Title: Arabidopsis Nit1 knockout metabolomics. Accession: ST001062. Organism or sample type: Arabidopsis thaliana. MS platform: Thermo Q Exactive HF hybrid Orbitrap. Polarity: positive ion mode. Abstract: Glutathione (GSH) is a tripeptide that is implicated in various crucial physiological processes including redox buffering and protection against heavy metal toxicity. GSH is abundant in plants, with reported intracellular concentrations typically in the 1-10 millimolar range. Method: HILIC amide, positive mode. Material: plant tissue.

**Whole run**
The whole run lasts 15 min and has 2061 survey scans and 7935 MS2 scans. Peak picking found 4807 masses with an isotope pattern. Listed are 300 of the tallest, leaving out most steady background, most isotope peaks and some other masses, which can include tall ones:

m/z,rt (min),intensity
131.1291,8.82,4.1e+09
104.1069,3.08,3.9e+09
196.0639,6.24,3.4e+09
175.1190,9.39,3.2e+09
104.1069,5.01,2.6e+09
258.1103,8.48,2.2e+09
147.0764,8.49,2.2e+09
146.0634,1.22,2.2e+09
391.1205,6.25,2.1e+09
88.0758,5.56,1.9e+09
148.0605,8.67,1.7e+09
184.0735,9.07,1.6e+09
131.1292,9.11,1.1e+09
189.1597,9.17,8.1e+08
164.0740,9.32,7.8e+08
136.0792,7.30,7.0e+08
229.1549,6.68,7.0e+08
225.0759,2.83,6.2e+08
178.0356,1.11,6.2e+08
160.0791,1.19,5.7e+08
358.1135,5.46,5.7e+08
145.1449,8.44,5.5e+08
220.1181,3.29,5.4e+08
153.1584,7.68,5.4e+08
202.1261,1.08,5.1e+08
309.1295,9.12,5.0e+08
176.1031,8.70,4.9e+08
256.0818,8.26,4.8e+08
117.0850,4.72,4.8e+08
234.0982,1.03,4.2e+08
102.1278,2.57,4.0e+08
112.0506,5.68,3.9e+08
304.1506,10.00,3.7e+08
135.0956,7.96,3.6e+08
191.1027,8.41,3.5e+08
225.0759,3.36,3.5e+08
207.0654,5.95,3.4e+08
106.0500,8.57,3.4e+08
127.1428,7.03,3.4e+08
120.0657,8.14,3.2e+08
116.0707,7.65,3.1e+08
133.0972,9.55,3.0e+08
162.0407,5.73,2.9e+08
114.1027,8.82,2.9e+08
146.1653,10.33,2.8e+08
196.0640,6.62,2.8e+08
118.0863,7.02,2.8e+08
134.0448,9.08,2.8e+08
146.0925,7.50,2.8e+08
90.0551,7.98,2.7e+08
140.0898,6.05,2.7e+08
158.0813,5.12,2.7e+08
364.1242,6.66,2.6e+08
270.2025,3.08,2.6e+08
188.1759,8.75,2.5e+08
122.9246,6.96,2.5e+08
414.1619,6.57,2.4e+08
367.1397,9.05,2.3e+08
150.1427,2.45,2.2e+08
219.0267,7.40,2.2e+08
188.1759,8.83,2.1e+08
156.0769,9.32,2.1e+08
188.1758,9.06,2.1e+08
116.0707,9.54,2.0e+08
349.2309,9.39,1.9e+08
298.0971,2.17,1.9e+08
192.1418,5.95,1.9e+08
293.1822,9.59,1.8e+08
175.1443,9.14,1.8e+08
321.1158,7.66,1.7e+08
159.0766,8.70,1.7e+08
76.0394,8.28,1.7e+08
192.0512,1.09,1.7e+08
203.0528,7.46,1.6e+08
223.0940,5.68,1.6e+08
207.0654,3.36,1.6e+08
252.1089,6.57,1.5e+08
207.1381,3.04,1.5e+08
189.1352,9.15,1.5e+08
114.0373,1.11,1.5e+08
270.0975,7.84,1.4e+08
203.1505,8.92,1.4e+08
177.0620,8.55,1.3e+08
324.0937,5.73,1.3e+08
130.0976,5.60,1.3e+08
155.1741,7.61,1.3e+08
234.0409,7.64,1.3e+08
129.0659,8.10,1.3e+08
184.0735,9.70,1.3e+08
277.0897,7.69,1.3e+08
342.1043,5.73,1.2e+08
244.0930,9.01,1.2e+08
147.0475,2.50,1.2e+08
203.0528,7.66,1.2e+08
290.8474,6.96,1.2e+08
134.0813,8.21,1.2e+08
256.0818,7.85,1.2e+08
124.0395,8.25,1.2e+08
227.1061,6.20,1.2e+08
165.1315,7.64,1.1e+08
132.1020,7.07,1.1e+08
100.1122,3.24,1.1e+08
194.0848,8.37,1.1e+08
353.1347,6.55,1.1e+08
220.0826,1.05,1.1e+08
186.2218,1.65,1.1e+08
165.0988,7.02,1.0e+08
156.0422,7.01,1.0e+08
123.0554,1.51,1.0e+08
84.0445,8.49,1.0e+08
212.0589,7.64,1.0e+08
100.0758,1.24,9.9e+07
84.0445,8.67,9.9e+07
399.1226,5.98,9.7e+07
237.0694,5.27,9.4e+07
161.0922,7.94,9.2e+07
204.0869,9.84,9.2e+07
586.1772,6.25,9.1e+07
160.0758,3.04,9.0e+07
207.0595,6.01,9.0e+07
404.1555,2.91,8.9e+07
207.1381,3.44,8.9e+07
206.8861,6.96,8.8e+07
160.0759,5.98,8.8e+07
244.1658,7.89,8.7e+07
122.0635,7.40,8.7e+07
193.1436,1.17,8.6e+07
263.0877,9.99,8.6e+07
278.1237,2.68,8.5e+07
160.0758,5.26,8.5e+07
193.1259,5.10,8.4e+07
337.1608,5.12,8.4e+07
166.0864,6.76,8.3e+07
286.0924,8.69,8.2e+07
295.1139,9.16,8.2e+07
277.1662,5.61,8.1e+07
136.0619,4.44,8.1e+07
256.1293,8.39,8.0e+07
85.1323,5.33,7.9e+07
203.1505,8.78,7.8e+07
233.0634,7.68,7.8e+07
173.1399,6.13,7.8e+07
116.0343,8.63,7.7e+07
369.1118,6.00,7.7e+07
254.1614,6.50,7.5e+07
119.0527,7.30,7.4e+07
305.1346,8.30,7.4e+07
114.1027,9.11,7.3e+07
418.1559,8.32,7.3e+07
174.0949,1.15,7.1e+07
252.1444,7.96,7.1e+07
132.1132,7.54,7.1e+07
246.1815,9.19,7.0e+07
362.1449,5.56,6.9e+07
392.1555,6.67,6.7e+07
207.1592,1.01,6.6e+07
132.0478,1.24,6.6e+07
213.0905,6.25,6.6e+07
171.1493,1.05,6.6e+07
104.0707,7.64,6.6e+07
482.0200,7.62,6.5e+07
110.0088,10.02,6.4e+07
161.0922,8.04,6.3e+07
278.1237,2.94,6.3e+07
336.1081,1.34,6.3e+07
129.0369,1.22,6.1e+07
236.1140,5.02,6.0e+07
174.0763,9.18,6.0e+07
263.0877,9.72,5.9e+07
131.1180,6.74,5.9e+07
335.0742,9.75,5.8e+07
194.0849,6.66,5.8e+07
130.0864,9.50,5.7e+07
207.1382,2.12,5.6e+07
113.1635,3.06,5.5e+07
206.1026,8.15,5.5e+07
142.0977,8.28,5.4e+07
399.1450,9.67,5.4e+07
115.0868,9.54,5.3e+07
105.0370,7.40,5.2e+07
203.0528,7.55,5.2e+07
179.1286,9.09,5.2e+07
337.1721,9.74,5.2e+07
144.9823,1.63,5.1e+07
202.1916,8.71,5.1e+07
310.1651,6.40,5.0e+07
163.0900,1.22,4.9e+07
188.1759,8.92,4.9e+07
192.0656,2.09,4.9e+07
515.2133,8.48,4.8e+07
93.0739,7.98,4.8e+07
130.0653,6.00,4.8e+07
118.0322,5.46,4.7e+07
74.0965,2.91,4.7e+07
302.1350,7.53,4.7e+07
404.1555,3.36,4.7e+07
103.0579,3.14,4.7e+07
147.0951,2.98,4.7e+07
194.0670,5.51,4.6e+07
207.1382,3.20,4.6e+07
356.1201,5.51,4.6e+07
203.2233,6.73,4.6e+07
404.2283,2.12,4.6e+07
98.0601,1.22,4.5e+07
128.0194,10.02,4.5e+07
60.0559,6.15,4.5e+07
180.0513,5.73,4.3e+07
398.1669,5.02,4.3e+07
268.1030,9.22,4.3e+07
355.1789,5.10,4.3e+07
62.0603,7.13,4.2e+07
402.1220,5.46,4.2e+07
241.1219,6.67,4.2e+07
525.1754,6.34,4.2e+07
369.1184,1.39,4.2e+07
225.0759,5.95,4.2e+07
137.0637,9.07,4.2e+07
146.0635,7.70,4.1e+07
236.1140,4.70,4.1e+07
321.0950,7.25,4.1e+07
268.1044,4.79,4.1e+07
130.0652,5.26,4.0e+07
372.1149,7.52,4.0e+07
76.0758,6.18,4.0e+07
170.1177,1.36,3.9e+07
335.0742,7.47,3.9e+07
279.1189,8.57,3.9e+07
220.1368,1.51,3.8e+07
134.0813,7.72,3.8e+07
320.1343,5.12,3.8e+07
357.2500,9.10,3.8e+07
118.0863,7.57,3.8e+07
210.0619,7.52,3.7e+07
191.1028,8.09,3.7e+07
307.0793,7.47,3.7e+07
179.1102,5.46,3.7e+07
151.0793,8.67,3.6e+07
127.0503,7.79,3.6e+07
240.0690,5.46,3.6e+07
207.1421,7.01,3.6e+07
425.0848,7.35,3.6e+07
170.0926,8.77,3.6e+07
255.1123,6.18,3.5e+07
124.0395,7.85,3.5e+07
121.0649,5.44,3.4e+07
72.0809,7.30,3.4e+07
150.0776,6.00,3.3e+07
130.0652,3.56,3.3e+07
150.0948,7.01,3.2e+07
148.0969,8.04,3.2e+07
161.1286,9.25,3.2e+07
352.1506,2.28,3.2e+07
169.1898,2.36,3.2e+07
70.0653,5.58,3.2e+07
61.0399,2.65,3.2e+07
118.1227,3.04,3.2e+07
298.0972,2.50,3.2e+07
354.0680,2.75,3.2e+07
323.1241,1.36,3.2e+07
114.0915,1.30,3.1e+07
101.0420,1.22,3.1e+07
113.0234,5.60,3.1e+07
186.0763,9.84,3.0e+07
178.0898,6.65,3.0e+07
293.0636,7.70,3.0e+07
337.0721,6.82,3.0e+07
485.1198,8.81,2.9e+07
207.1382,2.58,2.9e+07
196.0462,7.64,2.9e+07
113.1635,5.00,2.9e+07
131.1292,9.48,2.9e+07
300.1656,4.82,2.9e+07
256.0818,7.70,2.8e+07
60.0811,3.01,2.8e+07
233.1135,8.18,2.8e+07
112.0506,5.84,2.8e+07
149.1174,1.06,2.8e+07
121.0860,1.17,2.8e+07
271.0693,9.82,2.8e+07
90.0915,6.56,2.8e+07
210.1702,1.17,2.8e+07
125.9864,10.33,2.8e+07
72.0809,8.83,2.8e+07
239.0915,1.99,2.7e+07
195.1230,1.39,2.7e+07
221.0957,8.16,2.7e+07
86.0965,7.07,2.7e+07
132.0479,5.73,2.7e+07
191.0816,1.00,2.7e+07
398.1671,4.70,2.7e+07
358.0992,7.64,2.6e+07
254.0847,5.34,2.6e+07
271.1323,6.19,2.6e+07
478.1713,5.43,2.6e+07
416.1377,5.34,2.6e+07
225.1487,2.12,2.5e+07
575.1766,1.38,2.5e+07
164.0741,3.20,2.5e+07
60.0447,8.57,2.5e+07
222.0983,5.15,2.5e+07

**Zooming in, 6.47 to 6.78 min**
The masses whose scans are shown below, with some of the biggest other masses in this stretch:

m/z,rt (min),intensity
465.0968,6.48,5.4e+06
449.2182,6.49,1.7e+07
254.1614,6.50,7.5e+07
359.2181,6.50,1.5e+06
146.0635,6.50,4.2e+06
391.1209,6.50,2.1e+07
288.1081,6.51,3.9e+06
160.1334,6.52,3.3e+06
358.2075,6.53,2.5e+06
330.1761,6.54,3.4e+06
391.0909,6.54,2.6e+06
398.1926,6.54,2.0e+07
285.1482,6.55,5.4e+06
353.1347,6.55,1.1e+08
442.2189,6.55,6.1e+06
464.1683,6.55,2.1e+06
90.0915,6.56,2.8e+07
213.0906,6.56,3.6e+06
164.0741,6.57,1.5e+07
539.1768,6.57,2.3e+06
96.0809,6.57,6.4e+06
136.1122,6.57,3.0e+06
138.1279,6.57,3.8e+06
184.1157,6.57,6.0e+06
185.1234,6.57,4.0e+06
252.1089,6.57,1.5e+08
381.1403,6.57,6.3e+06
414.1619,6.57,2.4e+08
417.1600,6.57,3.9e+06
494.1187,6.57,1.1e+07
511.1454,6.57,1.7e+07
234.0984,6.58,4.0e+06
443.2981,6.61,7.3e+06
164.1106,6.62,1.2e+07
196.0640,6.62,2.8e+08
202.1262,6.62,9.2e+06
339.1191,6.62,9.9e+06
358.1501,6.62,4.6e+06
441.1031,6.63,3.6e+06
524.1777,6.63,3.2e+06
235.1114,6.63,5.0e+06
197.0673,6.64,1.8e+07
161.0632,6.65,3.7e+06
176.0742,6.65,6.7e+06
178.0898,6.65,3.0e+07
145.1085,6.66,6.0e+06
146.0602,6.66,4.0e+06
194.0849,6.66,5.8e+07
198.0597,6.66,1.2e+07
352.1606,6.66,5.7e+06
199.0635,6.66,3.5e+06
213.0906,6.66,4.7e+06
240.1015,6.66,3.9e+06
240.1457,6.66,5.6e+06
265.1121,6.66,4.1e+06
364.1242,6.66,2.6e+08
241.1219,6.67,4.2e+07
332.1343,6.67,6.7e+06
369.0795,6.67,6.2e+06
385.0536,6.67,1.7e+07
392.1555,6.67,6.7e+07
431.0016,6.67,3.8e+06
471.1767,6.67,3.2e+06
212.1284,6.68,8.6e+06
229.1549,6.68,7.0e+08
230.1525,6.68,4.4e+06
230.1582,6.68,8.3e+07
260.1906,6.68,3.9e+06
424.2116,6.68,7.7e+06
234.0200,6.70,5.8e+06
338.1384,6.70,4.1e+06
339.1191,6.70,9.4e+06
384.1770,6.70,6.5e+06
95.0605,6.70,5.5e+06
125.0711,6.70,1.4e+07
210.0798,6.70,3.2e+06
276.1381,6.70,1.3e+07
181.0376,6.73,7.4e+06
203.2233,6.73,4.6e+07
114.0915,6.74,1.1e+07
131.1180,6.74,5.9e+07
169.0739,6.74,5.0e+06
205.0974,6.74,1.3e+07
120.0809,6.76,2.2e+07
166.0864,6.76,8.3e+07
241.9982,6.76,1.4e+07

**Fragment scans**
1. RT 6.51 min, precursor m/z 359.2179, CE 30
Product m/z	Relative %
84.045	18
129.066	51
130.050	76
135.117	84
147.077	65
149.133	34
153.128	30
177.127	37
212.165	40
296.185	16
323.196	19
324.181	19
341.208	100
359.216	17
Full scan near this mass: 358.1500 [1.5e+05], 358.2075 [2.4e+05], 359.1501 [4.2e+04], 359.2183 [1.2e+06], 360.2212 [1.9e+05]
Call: Ion C17H31N2O6+, likely [M+H]+ of C17H30N2O6; structure open. Confidence 0.96. Class: Carboxylic acids and derivatives.
Peaks: 84.045: C4H6NO+; 129.066: C5H9N2O2+; 130.050: C5H8NO3+; 135.117: C10H15+; 147.077: C5H11N2O3+; 149.133: C11H17+; 153.128: C10H17O+; 177.127: C12H17O+; 212.165: C12H22NO2+; 296.185: C16H26NO4+ (loss of CH5NO2); 323.196: C17H27N2O4+ (loss of 2 H2O); 324.181: C17H26NO5+ (loss of H2O + NH3); 341.208: C17H29N2O5+ (loss of H2O); 359.216: precursor
Ranked candidates for C17H30N2O6 [M+H]+: CC(=O)CCCCCCCC(O)CC(=O)NC(CCC(N)=O)C(=O)O (in silico), p=0.13; none of these, p=0.87

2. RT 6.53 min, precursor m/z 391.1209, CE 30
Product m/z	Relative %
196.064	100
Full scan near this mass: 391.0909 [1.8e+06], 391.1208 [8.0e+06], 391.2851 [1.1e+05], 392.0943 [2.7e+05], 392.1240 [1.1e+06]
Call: Likely MES, O=S(=O)(O)CCN1CCOCC1 (C6H13NO4S, [2M+H]+). Another ion of the same compound would help confirm this. Confidence 0.88.
Peaks: 196.064: C6H14NO4S+

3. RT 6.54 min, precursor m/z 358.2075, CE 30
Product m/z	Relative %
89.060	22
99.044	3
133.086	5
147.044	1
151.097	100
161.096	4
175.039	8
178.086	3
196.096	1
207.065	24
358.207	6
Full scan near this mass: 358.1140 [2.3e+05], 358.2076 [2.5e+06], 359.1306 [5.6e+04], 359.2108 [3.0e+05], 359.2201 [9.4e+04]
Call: The ion is best explained as C14H32NO9+.
Peaks: 89.060: C4H9O2+; 133.086: C6H13O3+; 151.097: C6H15O4+; 175.039: C10H7O3+; 358.207: precursor

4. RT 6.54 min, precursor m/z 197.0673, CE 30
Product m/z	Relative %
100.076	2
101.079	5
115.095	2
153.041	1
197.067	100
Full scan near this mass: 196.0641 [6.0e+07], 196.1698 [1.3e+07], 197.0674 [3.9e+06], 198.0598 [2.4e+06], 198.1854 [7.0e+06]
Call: Composition C6H14NO4S+; not identified further. What was isolated is the M+1 isotope of that ion.

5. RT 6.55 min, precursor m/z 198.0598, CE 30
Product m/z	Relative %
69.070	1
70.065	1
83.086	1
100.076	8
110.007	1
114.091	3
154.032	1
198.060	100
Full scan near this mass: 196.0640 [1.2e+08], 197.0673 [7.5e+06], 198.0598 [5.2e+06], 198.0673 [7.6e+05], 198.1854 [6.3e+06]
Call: Likely 2-morpholin-4-ylethanesulfonyl fluoride, O=S(=O)(F)CCN1CCOCC1 (C6H12FNO3S, [M+H]+). Confidence 0.75. The spectrum may be mixed.
Peaks: 69.070: C5H9+; 70.065: C4H8N+; 83.086: C6H11+; 100.076: C5H10NO+ methylene-morpholinium; 114.091: C6H12NO+ (loss of HFO2S); 198.060: precursor
Ranked candidates for C6H12FNO3S [M+H]+: 2-morpholin-4-ylethanesulfonyl fluoride, O=S(=O)(F)CCN1CCOCC1, p=0.75; none of these, p=0.25

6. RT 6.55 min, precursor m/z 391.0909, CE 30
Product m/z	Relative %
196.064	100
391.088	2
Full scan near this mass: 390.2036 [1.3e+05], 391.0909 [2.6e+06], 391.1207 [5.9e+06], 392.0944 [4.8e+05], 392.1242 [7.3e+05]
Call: Ion C16H20KN2O7+, likely [M+K]+ of C16H20N2O7; structure open. Confidence 0.93. Class: Carboxylic acids and derivatives. Another ion of the same compound would help confirm this.
Peaks: 196.064: C12H8N2O+•; 391.088: precursor

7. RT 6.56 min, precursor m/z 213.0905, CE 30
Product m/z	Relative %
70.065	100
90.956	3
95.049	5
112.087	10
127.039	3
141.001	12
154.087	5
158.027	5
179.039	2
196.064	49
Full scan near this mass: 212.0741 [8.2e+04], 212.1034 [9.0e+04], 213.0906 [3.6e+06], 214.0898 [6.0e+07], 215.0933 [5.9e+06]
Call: Composition C6H17N2O4S+; not identified further. This scan alone may not settle the call. Confidence 0.94.
Peaks: 70.065: C4H8N+; 95.049: C6H7O+; 196.064: C6H14NO4S+ (loss of NH3)
Ranked candidates for C6H13NO4S [M+NH4]+: MES, O=S(=O)(O)CCN1CCOCC1, p=0.29; none of these, p=0.71

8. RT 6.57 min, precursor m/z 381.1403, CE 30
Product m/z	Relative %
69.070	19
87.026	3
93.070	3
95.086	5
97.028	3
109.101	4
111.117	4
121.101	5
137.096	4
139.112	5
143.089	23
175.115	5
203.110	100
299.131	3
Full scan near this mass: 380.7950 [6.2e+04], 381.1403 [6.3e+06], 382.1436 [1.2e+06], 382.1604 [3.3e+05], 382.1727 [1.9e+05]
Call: Formula candidates: C16H29O6S2+ 0.29. Fragments with one fitting formula: 139.112 C9H15O+, 95.086 C7H11+, 69.070 C5H9+.

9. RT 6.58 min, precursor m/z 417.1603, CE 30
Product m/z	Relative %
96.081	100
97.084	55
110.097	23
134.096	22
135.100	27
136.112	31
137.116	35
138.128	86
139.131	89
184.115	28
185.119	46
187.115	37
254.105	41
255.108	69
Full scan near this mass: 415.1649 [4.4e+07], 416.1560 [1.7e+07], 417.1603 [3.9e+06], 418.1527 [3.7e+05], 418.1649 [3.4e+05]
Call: Mass differences fit C6H10O5 to 255.108. Fragments with one fitting formula: 138.128 C9H16N+, 136.112 C9H14N+, 134.096 C9H12N+, 110.097 C7H12N+, 96.081 C6H10N+.

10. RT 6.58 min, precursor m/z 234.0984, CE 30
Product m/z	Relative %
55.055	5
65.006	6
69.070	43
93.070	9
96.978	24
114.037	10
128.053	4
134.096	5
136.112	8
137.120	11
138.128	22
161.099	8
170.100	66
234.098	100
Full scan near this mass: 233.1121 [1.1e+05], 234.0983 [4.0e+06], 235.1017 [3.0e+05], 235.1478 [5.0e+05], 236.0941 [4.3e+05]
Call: Tentatively 1-isothiocyanato-8-methanesulfinyloctane, C[S+]([O-])CCCCCCCCN=C=S (C10H19NOS2, [M+H]+). Confidence 0.64.
Peaks: 55.055: C4H7+; 65.006: CH5OS+; 69.070: C5H9+; 93.070: C7H9+; 96.978: CH5OS2+; 114.037: C5H8NS+; 128.053: C6H10NS+; 134.096: C9H12N+; 136.112: C9H14N+; 138.128: C9H16N+ (loss of CH4OS2); 161.099: C8H17OS+ (loss of C2H3NS); 170.100: C9H16NS+ (loss of CH4OS); 234.098: precursor
Ranked candidates for C10H19NOS2 [M+H]+: 1-isothiocyanato-8-methanesulfinyloctane, C[S+]([O-])CCCCCCCCN=C=S, p=0.64; none of these, p=0.36

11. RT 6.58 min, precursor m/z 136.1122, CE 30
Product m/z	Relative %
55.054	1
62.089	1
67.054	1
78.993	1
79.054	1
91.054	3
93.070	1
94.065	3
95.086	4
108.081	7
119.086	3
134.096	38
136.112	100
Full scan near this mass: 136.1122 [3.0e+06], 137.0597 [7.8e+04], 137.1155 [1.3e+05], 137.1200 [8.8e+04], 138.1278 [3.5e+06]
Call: Elutes with scan 10, which has this ion among its fragments, so it may be a piece broken off in the ion source. From this scan alone: Composition C9H14N+; not identified further.

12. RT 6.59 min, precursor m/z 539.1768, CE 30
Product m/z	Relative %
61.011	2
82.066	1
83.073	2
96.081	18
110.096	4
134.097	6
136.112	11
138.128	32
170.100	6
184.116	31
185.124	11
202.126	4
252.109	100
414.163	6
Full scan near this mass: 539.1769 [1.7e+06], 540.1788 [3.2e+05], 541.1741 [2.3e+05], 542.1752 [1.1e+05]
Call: Best ion formula, uncertain: C18H39N2O10S3+. Confidence 0.58.
Peaks: 96.081: C6H10N+; 110.096: C7H12N+; 134.097: C9H12N+; 136.112: C9H14N+; 138.128: C9H16N+; 170.100: C9H16NS+; 184.116: C10H18NS+; 202.126: C10H20NOS+; 414.163: C16H32NO7S2+
Ranked candidates for C18H35NO10S3 [M+NH4]+: Glucocamelinin, C[S+]([O-])CCCCCCCCCCC(=NOS(=O)(=O)O)SC1OC(CO)C(O)C(O)C1O, p=0.43; none of these, p=0.57

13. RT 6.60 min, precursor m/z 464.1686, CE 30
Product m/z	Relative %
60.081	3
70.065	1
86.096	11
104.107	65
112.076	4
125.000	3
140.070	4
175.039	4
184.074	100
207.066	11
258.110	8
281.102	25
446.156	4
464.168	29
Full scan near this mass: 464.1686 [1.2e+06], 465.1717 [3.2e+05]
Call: Ion C19H31NO10P+, likely [M+H]+ of C19H30NO10P; structure open. Confidence 0.91. Class: Glycerophospholipids.
Peaks: 86.096: C5H12N+; 104.107: C5H14NO+; 112.076: C6H10NO+; 140.070: C7H10NO2+; 175.039: C10H7O3+; 184.074: C5H15NO4P+; 207.066: C11H11O4+; 258.110: C8H21NO6P+; 281.102: C14H17O6+; 464.168: precursor
Ranked candidates for C19H30NO10P [M+H]+: COc1cc(C=CC(=O)OC(CO)COP(=O)([O-])OCC[N+](C)(C)C)cc(OC)c1O (in silico), p=0.12; COc1cc(C=CC(=O)OCC(O)COP(=O)([O-])OCC[N+](C)(C)C)cc(OC)c1O (in silico), p=0.08; none of these, p=0.80

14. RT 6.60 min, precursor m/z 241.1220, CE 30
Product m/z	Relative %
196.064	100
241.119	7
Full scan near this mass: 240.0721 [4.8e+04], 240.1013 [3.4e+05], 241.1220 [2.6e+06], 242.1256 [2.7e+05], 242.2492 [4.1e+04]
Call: Composition C8H21N2O4S+; not identified further. This scan alone may not settle the call. Confidence 0.92.
Peaks: 196.064: C6H14NO4S+ (loss of C2H7N); 241.119: precursor

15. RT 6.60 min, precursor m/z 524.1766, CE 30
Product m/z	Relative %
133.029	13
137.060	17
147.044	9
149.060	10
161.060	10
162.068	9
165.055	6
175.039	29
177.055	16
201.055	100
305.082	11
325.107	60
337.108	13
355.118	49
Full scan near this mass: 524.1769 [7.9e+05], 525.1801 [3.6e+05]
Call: Tentatively Feruloylmalate(4-O-8)Coniferyl alcohol-2, COc1cc(C(O)C(CO)Oc2ccc(C=CC(=O)OC(CC(=O)O)C(=O)O)cc2OC)ccc1O (C24H26O12, [M+NH4]+). Confidence 0.61.
Peaks: 133.029: C8H5O2+; 137.060: C8H9O2+; 147.044: C9H7O2+; 149.060: C9H9O2+; 161.060: C10H9O2+; 165.055: C9H9O3+; 175.039: C10H7O3+; 177.055: C10H9O3+; 201.055: C12H9O3+; 325.107: C19H17O5+; 355.118: C20H19O6+
Ranked candidates for C24H26O12 [M+NH4]+: Feruloylmalate(4-O-8)Coniferyl alcohol-2, COc1cc(C(O)C(CO)Oc2ccc(C=CC(=O)OC(CC(=O)O)C(=O)O)cc2OC)ccc1O, p=0.61; none of these, p=0.39

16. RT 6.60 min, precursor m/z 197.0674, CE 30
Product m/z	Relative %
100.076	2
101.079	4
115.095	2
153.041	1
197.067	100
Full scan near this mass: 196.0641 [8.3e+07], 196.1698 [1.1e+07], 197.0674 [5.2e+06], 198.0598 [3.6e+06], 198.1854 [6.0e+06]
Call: Composition C6H14NO4S+; not identified further. What was isolated is the M+1 isotope of that ion.

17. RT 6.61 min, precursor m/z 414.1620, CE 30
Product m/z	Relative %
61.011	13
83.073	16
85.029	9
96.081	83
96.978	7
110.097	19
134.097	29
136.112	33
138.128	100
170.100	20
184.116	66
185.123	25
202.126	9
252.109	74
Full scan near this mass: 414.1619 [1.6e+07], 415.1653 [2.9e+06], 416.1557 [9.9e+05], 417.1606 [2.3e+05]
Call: Ion C16H32NO7S2+, likely [M+H]+ of C16H31NO7S2; structure open. Confidence 0.76. Class: Organooxygen compounds.
Peaks: 61.011: C2H5S+; 85.029: C4H5O2+; 96.081: C6H10N+; 96.978: CH5OS2+; 110.097: C7H12N+; 134.097: C9H12N+; 136.112: C9H14N+; 138.128: C9H16N+; 170.100: C9H16NS+; 184.116: C10H18NS+; 202.126: C10H20NOS+; 252.109: C10H22NO2S2+
Ranked candidates for C16H31NO7S2 [M+H]+: CS(=O)CCCCCCCCC(=NO)SC1OC(CO)C(O)C(O)C1O, p=0.15; none of these, p=0.85

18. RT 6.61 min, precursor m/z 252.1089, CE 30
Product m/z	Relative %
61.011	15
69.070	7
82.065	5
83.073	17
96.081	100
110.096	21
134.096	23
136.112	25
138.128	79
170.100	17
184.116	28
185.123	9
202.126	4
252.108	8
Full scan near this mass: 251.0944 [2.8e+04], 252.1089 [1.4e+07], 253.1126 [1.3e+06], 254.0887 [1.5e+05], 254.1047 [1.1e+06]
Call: Appears at about the same time as scan 17, whose fragments include this mass, so it may be a piece formed before the scan. Going by this scan only: Best ion formula, uncertain: C10H22NO2S2+. Another ion of the same compound would help confirm this. Confidence 0.87.
Peaks: 61.011: C2H5S+; 69.070: C5H9+; 82.065: C5H8N+; 96.081: C6H10N+; 110.096: C7H12N+; 134.096: C9H12N+; 136.112: C9H14N+; 138.128: C9H16N+; 170.100: C9H16NS+; 184.116: C10H18NS+; 202.126: C10H20NOS+ (loss of H2OS); 252.108: precursor

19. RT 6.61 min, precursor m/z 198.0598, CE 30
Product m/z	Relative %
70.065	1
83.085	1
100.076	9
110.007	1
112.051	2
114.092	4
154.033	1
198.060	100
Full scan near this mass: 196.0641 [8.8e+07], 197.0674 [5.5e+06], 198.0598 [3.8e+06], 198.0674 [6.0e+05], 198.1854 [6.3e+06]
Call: Likely 2-morpholin-4-ylethanesulfonyl fluoride, O=S(=O)(F)CCN1CCOCC1 (C6H12FNO3S, [M+H]+). Confidence 0.74. The spectrum may be mixed.
Peaks: 70.065: C4H8N+; 83.085: C6H11+; 100.076: C5H10NO+ methylene-morpholinium; 114.092: C6H12NO+ (loss of HFO2S); 154.033: C4H9FNO2S+ (loss of C2H4O); 198.060: precursor
Ranked candidates for C6H12FNO3S [M+H]+: 2-morpholin-4-ylethanesulfonyl fluoride, O=S(=O)(F)CCN1CCOCC1, p=0.74; none of these, p=0.26

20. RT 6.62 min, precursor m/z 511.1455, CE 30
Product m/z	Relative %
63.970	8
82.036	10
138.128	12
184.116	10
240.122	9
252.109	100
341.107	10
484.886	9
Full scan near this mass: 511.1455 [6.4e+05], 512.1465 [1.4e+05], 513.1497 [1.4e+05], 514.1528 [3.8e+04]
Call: Likely (Methylsulfinyl)octyl glucosinolate, C[S+]([O-])CCCCCCCCC(=NOS(=O)(=O)O)SC1OC(CO)C(O)C(O)C1O (C16H31NO10S3, [M+NH4]+). Confidence 0.71. Class: Organooxygen compounds. Another ion of the same compound would help confirm this.
Peaks: 138.128: C9H16N+; 184.116: C10H18NS+; 252.109: C10H22NO2S2+

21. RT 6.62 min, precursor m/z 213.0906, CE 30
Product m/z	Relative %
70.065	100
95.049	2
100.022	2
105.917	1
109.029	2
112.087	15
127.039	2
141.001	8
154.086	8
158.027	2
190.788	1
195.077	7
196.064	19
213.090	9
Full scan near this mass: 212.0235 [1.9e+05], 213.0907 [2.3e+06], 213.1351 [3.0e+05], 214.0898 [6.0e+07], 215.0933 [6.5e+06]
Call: Best ion formula, uncertain: C6H17N2O4S+. This scan alone may not settle the call. Confidence 0.83.
Peaks: 70.065: C4H8N+; 196.064: C6H14NO4S+ (loss of NH3); 213.090: precursor
Ranked candidates: MES, O=S(=O)(O)CCN1CCOCC1 as [M+NH4]+, p=0.26; NCCC(O)CNCCS(=O)(=O)O as [M+H]+ (in silico), p=0.03; NCCCNCC(O)CS(=O)(=O)O as [M+H]+ (in silico), p=0.03; none of these, p=0.68

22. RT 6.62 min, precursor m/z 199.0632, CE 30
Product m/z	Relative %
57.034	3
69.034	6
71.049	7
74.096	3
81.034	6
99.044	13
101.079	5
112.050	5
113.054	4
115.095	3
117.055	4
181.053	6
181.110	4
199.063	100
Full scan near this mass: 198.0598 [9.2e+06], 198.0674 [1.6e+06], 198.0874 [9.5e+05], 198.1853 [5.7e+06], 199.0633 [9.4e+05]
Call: Mass differences fit H2O to 181.053. Fragments with one fitting formula: 112.050 C4H6N3O+, 81.034 C5H5O+, 71.049 C4H7O+, 69.034 C4H5O+, 57.034 C3H5O+. The spectrum may be mixed.

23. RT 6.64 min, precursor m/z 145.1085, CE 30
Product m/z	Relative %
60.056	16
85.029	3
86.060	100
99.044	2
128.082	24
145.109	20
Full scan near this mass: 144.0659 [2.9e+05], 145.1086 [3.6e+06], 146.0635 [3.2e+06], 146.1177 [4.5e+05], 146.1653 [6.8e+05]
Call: Likely 4-guanidinobutanamide, NC(=O)CCCN=C(N)N (C5H12N4O, [M+H]+). Confidence 0.82.
Peaks: 86.060: C4H8NO+ (loss of CH5N3); 128.082: C5H10N3O+ (loss of NH3); 145.109: precursor
Ranked candidates for C5H12N4O [M+H]+: 4-guanidinobutanamide, NC(=O)CCCN=C(N)N, p=0.82; none of these, p=0.18

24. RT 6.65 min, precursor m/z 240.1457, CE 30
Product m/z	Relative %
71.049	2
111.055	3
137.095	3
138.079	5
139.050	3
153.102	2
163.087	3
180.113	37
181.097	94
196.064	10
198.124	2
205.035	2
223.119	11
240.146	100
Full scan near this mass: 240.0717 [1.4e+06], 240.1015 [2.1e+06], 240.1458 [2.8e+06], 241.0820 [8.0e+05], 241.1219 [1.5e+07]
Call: Ion C10H18N5O2+, likely [M+H]+ of C10H17N5O2; structure open. Confidence 0.86. The spectrum may be mixed.
Peaks: 180.113: C9H14N3O+ (loss of CH4N2O); 181.097: C9H13N2O2+ (loss of CH5N3); 223.119: C10H15N4O2+ (loss of NH3); 240.146: precursor

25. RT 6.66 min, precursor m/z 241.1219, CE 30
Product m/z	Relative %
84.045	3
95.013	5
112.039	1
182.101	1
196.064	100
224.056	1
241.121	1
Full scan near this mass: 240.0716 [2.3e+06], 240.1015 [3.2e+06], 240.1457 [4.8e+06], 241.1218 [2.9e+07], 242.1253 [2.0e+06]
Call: Composition C8H21N2O4S+; not identified further. This scan alone may not settle the call. Confidence 0.92.
Peaks: 95.013: C5H3O2+; 196.064: C6H14NO4S+ (loss of C2H7N); 241.121: precursor

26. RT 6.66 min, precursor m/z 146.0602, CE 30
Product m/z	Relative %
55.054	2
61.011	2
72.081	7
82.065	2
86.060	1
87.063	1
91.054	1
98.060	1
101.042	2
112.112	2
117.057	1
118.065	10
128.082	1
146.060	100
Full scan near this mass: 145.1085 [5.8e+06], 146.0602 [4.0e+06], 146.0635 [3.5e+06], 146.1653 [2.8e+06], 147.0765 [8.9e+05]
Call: Composition C9H8NO+; not identified further. The spectrum may be mixed.

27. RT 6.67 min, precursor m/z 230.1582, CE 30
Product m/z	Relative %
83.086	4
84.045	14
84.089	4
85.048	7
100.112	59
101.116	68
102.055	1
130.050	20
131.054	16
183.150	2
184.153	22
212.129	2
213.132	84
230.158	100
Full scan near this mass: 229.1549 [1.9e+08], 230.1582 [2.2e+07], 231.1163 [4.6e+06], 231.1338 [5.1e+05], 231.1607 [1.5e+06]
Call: Composition C11H21N2O3+; not identified further. What was isolated is the M+1 isotope of that ion.

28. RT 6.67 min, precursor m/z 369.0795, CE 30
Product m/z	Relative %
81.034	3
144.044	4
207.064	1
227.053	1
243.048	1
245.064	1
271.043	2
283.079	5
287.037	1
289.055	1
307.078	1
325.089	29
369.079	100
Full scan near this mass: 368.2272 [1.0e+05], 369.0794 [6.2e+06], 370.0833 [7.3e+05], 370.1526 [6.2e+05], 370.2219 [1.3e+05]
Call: Ion C14H18NaO10+, likely [M+Na]+ of C14H18O10; structure open. Confidence 0.83. Class: Organooxygen compounds.
Peaks: 81.034: C5H5O+; 227.053: C8H12NaO6+; 271.043: C9H12NaO8+ (loss of C5H6O2); 283.079: C11H16NaO7+ (loss of C3H2O3); 325.089: C13H18NaO8+ (loss of CO2); 369.079: precursor
Ranked candidates for C14H18O10 [M+Na]+: O=C(O)CC(=O)OCC1OC(OCc2ccco2)C(O)C(O)C1O (in silico), p=0.17; none of these, p=0.83

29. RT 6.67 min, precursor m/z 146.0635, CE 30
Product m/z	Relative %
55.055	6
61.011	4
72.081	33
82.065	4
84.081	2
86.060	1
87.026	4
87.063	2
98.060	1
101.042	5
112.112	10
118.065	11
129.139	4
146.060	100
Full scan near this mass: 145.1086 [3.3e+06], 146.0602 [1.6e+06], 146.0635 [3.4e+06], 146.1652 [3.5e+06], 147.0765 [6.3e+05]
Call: Fragments with one fitting formula: 84.081 C5H10N+, 82.065 C5H8N+, 72.081 C4H10N+, 55.055 C4H7+. The spectrum may be mixed.

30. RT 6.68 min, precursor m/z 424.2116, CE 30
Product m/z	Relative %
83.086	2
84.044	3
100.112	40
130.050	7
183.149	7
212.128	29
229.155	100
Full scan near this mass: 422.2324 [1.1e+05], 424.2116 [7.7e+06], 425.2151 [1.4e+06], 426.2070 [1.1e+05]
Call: Formula candidates: C17H34N3O7S+ 0.23. Fragments with one fitting formula: 130.050 C5H8NO3+, 100.112 C6H14N+.

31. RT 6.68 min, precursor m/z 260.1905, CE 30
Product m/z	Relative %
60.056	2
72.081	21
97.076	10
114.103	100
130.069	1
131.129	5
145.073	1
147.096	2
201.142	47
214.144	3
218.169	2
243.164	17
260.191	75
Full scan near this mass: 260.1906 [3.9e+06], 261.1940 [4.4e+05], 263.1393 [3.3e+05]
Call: Formula candidates: C11H26N5S+ 0.49. Mass differences fit NH3 to 243.164. Fragments with one fitting formula: 131.129 C5H15N4+, 114.103 C5H12N3+, 97.076 C5H9N2+, 72.081 C4H10N+.

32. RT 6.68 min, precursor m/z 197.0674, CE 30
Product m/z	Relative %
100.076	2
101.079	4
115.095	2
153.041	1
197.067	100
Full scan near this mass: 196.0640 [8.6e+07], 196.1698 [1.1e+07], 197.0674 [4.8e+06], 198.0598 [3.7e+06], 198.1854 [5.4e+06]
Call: Composition C6H14NO4S+; not identified further. What was isolated is the M+1 isotope of that ion.

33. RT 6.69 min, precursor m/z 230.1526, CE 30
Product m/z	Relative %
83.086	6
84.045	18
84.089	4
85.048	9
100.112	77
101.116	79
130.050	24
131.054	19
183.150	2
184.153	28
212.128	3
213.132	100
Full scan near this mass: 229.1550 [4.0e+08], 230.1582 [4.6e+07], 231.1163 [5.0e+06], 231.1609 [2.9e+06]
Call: Fragments with one fitting formula: 100.112 C6H14N+, 84.045 C4H6NO+, 83.086 C6H11+. The spectrum may be mixed.

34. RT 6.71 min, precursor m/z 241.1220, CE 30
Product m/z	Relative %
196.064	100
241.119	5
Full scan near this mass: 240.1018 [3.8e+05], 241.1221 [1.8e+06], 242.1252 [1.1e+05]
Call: Composition C8H21N2O4S+; not identified further. This scan alone may not settle the call. Confidence 0.92.
Peaks: 196.064: C6H14NO4S+ (loss of C2H7N)

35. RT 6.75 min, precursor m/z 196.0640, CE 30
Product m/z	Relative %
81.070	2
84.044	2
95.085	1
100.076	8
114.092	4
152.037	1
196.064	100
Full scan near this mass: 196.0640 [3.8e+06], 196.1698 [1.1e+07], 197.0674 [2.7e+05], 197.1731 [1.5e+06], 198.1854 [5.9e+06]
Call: Likely MES, O=S(=O)(O)CCN1CCOCC1 or a close isomer (C6H13NO4S, [M+H]+). Confidence 0.85. The spectrum may be mixed.
Peaks: 81.070: C6H9+; 84.044: C4H6NO+; 100.076: C5H10NO+ (loss of CH4O3S); 114.092: C6H12NO+ (loss of H2O3S); 152.037: C4H10NO3S+ (loss of C2H4O); 196.064: precursor
Ranked candidates for C6H13NO4S [M+H]+: MES, O=S(=O)(O)CCN1CCOCC1, p=0.45; none of these, p=0.55

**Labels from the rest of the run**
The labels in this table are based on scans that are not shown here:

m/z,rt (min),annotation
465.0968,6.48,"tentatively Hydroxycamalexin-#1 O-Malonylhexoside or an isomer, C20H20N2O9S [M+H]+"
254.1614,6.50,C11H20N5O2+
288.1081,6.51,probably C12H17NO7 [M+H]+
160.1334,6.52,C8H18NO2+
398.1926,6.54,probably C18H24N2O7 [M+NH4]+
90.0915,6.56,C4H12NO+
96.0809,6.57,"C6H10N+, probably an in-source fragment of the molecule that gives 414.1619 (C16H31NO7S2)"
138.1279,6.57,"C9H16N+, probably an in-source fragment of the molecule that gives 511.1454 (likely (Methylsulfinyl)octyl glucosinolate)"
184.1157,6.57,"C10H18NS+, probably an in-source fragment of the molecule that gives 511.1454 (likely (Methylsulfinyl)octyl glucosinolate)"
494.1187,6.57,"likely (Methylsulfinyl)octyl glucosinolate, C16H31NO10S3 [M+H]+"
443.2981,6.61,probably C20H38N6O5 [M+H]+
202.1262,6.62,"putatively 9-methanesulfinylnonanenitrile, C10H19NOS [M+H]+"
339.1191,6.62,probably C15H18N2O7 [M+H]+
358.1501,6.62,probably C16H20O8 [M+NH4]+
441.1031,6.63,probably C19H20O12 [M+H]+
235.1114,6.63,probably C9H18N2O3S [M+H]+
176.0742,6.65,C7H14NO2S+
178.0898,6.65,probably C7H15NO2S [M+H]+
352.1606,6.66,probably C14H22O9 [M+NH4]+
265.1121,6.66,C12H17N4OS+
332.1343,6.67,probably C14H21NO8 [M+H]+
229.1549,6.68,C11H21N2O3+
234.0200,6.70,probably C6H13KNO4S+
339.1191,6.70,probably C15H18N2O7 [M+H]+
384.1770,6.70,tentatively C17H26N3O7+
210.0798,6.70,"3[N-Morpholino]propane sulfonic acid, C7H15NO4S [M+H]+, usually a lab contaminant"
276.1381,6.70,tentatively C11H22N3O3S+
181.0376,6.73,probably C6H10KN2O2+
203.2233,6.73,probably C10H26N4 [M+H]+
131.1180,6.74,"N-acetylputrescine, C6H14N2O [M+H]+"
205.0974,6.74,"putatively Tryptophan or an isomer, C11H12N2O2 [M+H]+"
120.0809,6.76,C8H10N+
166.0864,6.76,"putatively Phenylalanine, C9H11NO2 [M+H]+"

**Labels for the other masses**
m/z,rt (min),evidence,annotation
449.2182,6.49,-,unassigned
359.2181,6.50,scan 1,probably C17H30N2O6 [M+H]+
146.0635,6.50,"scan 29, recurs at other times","unassigned (perhaps background, or a peak's tail)"
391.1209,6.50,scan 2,"likely MES, C6H13NO4S [2M+H]+, usually a lab contaminant"
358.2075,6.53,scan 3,C14H32NO9+
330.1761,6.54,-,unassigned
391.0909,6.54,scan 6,probably C16H20N2O7 [M+K]+
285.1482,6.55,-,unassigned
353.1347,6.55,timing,probably [M+H]+ of the molecule that gives 391.0909 (C16H20N2O7)
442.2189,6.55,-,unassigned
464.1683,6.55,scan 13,probably C19H30NO10P [M+H]+
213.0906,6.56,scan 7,probably C6H17N2O4S+
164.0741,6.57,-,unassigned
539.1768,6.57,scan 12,tentatively C18H39N2O10S3+
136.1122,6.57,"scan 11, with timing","C9H14N+, probably an in-source fragment of the molecule that gives 234.0984 (tentatively 1-isothiocyanato-8-methanesulfinyloctane)"
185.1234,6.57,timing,probably an in-source fragment of the molecule that gives 414.1619 (C16H31NO7S2)
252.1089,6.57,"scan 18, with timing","C10H22NO2S2+, probably an in-source fragment of the molecule that gives 414.1619 (C16H31NO7S2)"
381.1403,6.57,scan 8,unassigned
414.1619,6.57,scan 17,probably C16H31NO7S2 [M+H]+
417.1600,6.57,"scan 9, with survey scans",probably an isotope peak of 414.1619
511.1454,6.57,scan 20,"likely (Methylsulfinyl)octyl glucosinolate, C16H31NO10S3 [M+NH4]+"
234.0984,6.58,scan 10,"tentatively 1-isothiocyanato-8-methanesulfinyloctane, C10H19NOS2 [M+H]+"
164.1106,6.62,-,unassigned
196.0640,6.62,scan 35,"likely MES or an isomer, C6H13NO4S [M+H]+ (the spectrum may be mixed), usually a lab contaminant"
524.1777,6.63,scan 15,"tentatively Feruloylmalate(4-O-8)Coniferyl alcohol-2, C24H26O12 [M+NH4]+"
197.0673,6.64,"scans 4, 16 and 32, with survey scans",probably an isotope peak of 196.0640
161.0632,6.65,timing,probably [M+H-NH3]+ of the molecule that gives 178.0898 (C7H15NO2S)
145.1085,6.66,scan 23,"likely 4-guanidinobutanamide, C5H12N4O [M+H]+"
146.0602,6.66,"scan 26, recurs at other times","probably C9H8NO+ (the spectrum may be mixed) (perhaps background, or a peak's tail)"
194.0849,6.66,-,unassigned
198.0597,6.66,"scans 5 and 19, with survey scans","probably an isotope peak of 196.0640, and not the ion that its scan alone suggests"
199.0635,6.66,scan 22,unassigned
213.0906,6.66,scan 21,tentatively C6H17N2O4S+
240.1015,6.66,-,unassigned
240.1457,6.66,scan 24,probably C10H17N5O2 [M+H]+ (the spectrum may be mixed)
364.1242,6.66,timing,probably [M+NH4]+ of the molecule that gives 369.0795 (C14H18O10)
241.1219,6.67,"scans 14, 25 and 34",probably C8H21N2O4S+
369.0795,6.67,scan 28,probably C14H18O10 [M+Na]+
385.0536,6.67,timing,probably [M+K]+ of the molecule that gives 369.0795 (C14H18O10)
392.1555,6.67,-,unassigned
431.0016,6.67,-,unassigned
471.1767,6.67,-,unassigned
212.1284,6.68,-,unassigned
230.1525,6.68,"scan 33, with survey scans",probably an isotope peak of 229.1549
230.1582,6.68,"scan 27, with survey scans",probably an isotope peak of 229.1549
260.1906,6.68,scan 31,unassigned
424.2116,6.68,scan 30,unassigned
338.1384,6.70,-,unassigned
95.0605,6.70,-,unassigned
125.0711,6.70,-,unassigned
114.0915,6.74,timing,probably [M+H-NH3]+ of the molecule that gives 131.1180 (N-acetylputrescine)
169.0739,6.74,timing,probably [M+K]+ of the molecule that gives 131.1180 (N-acetylputrescine)
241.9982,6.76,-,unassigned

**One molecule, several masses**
- At 6.54 min, 2 masses probably come from one molecule, C16H20N2O7: 391.0909 [M+K]+ and 353.1347 [M+H]+.
- At 6.57 min, 3 masses probably come from one molecule, likely (Methylsulfinyl)octyl glucosinolate (C16H31NO10S3): 511.1454 [M+NH4]+, 138.1279 fragment and 184.1157 fragment.
- At 6.57 min, 4 masses probably come from one molecule, C16H31NO7S2: 414.1619 [M+H]+, 96.0809 fragment, 185.1234 fragment and 252.1089 fragment.
- At 6.58 min, 2 masses probably come from one molecule, tentatively 1-isothiocyanato-8-methanesulfinyloctane (C10H19NOS2): 234.0984 [M+H]+ and 136.1122 fragment.
- At 6.65 min, 2 masses probably come from one molecule, C7H15NO2S: 178.0898 [M+H]+ and 161.0632 [M+H-NH3]+.
- At 6.67 min, 3 masses probably come from one molecule, C14H18O10: 369.0795 [M+Na]+, 364.1242 [M+NH4]+ and 385.0536 [M+K]+.
- At 6.74 min, 3 masses probably come from one molecule, N-acetylputrescine (C6H14N2O): 131.1180 [M+H]+, 169.0739 [M+K]+ and 114.0915 [M+H-NH3]+.